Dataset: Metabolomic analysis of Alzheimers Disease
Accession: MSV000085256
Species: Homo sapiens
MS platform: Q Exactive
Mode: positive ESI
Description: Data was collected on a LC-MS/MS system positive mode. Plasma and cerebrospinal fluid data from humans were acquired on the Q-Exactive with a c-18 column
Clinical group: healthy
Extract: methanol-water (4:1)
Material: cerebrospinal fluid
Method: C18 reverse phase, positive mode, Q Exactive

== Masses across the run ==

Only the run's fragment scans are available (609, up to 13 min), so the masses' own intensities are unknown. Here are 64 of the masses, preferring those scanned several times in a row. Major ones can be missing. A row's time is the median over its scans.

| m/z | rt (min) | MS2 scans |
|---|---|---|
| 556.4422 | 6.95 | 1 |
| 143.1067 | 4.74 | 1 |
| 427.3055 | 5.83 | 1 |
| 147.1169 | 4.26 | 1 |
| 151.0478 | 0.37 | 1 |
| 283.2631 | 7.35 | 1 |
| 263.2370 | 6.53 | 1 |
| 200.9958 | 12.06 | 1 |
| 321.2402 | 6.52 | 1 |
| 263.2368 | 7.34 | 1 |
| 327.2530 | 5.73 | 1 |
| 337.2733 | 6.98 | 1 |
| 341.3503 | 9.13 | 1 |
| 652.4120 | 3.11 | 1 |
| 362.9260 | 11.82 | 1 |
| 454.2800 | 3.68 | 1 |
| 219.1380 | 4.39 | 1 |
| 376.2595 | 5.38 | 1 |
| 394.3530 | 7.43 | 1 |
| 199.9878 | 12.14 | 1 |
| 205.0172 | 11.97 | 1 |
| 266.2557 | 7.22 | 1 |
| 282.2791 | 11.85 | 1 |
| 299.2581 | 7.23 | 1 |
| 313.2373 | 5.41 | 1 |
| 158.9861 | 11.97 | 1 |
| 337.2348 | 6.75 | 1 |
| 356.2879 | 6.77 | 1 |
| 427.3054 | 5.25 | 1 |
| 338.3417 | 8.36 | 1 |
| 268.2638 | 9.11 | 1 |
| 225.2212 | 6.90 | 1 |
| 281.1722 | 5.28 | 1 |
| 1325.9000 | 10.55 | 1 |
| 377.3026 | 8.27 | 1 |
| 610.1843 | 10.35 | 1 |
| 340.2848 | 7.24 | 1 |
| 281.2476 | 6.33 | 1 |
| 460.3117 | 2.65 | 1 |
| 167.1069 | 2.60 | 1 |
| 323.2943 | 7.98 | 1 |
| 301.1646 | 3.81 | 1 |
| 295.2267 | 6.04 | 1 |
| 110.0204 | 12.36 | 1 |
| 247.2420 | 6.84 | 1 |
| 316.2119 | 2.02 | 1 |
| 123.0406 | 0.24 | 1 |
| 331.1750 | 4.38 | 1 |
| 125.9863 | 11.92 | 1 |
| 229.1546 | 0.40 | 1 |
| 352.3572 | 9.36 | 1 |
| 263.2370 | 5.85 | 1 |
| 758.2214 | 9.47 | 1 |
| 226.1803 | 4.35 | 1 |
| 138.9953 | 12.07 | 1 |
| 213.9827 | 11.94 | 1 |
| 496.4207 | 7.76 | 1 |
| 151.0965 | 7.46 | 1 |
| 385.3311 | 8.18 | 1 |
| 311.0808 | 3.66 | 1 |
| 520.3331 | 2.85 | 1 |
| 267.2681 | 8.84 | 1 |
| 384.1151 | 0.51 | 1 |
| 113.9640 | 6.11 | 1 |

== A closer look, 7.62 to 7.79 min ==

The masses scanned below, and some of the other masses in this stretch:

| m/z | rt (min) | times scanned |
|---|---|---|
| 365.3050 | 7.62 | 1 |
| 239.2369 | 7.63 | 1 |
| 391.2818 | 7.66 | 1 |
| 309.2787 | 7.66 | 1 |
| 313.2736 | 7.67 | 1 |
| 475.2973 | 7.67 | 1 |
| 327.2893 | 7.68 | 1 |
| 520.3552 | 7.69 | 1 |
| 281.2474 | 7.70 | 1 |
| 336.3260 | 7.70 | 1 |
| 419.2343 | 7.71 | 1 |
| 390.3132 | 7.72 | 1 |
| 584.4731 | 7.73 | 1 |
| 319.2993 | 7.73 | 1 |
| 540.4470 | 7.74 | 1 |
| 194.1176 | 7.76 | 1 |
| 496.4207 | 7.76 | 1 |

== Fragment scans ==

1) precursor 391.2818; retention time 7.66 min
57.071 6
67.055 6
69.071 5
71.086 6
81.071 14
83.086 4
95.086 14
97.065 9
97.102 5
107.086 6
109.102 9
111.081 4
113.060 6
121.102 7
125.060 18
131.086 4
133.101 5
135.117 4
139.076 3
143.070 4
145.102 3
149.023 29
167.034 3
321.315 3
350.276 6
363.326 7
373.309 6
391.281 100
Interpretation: The ion is C22H40NaO4+. This ion alone may not settle the call.
Assigned peaks: 57.071 = C4H9+ | 67.055 = C5H7+ | 69.071 = C5H9+ | 71.086 = C5H11+ | 81.071 = C6H9+ | 83.086 = C6H11+ | 95.086 = C7H11+ | 97.065 = C6H9O+ | 97.102 = C7H13+ | 107.086 = C8H11+ | 109.102 = C8H13+ | 111.081 = C7H11O+ | 113.060 = C6H9O2+ | 121.102 = C9H13+ | 125.060 = C7H9O2+ | 131.086 = C10H11+ | 133.101 = C10H13+ | 135.117 = C10H15+ | 139.076 = C8H11O2+ | 143.070 = C7H11O3+ | 145.102 = C11H13+ | 391.281 = C22H40NaO4+ precursor

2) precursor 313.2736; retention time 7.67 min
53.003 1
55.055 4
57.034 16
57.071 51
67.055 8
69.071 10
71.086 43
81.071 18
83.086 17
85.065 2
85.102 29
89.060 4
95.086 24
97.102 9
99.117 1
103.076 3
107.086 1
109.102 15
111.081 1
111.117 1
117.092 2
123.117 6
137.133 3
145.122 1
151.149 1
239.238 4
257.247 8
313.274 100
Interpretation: Probably MG 16:0, C19H38O4, as [M+H-H2O]+.
Assigned peaks: 55.055 = C4H7+ | 57.034 = C3H5O+ | 57.071 = C4H9+ | 67.055 = C5H7+ | 69.071 = C5H9+ | 71.086 = C5H11+ | 81.071 = C6H9+ | 83.086 = C6H11+ | 85.102 = C6H13+ | 95.086 = C7H11+ | 97.102 = C7H13+ | 103.076 = C5H11O2+ | 109.102 = C8H13+ | 123.117 = C9H15+ (C10H22O3 lost) | 137.133 = C10H17+ (C9H20O3 lost) | 239.238 = C16H31O+ (C3H6O2 lost) | 313.274 = C19H37O3+ precursor

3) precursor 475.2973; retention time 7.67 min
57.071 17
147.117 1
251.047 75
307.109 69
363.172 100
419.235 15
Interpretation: The ion is C28H44O4P+.

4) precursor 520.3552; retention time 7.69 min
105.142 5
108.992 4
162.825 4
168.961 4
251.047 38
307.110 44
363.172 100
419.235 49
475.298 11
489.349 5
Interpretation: Tentative composition C30H51NO4P+.

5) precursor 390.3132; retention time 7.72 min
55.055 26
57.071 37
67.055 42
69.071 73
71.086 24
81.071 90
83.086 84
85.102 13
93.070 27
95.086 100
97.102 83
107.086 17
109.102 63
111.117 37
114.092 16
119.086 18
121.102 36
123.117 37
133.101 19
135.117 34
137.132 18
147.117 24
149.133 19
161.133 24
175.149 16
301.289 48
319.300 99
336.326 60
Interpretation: Fragments with one fitting formula: 161.133 C12H17+, 149.133 C11H17+, 147.117 C11H15+, 135.117 C10H15+, 133.101 C10H13+, 123.117 C9H15+, 121.102 C9H13+, 119.086 C9H11+, 114.092 C6H12NO+, 111.117 C8H15+, 109.102 C8H13+, 107.086 C8H11+, 97.102 C7H13+, 95.086 C7H11+, 93.070 C7H9+, 85.102 C6H13+, 83.086 C6H11+, 81.071 C6H9+, 71.086 C5H11+, 69.071 C5H9+.

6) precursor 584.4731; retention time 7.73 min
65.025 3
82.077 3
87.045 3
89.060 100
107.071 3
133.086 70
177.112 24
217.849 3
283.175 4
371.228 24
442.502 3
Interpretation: Tentatively CCCCCCCCCCCCCCOCCOCCOCCOCCOCCOCCOCCOCCO or a related isomer (C30H62O9, [M+NH4]+). Class: Organooxygen compounds.
Assigned peaks: 89.060 = C4H9O2+ | 133.086 = C6H13O3+ | 177.112 = C8H17O4+

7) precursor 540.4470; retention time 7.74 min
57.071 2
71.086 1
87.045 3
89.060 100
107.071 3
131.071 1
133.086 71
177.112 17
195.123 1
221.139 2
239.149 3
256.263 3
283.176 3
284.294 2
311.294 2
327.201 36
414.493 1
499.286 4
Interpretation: Tentatively CCCCCCCCCCCCCCOCCOCCOCCOCCOCCOCCOCCO or a related isomer (C28H58O8, [M+NH4]+). Class: Organooxygen compounds.

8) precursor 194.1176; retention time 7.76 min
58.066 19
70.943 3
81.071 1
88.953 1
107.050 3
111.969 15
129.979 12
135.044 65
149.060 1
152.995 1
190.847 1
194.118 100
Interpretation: Tentatively (4-carboxyphenyl)methyl-trimethylazanium, C[N+](C)(C)Cc1ccc(C(=O)O)cc1 (C11H16NO2, [M]+).
Ranked candidates for C11H16NO2 [M]+: (4-carboxyphenyl)methyl-trimethylazanium, C[N+](C)(C)Cc1ccc(C(=O)O)cc1, p=0.58 | (3-carboxyphenyl)methyl-trimethylazanium, C[N+](C)(C)Cc1cccc(C(=O)O)c1, p=0.06 | none of these, p=0.36
Assigned peaks: 58.066 = C3H8N+ (C8H8O2 lost) | 107.050 = C7H7O+ (C4H9NO lost) | 135.044 = C8H7O2+ (C3H9N lost) | 194.118 = C11H16NO2+ precursor

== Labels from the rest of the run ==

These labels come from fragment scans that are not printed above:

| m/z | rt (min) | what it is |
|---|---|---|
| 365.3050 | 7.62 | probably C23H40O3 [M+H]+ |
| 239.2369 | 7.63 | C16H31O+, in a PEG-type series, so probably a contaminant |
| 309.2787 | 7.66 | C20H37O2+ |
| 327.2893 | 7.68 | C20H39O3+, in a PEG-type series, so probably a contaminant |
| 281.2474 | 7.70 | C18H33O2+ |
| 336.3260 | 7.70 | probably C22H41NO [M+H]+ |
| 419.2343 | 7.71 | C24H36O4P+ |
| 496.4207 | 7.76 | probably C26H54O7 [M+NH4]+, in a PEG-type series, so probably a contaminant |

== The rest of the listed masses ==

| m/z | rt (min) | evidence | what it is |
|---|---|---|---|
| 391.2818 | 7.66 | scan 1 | probably C22H40NaO4+ |
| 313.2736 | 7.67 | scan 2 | likely MG 16:0, C19H38O4 [M+H-H2O]+ |
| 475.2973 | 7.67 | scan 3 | probably C28H44O4P+ |
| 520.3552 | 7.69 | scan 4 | tentatively C30H51NO4P+ |
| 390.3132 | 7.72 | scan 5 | not assigned |
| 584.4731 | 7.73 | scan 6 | tentatively CCCCCCCCCCCCCCOCCOCCOCCOCCOCCOCCOCCOCCO or an isomer, C30H62O9 [M+NH4]+, usually a lab contaminant |
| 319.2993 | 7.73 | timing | probably [M+H-NH3]+ of the molecule that gives 336.3260 (C22H41NO) |
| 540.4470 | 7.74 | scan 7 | tentatively CCCCCCCCCCCCCCOCCOCCOCCOCCOCCOCCOCCO or an isomer, C28H58O8 [M+NH4]+, usually a lab contaminant |
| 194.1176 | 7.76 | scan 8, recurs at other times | tentatively (4-carboxyphenyl)methyl-trimethylazanium, C11H16NO2 [M]+, usually a lab contaminant (perhaps background, or a peak's tail) |

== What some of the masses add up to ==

- At 7.70 min, 2 masses probably come from one molecule, C22H41NO: 336.3260 [M+H]+ and 319.2993 [M+H-NH3]+.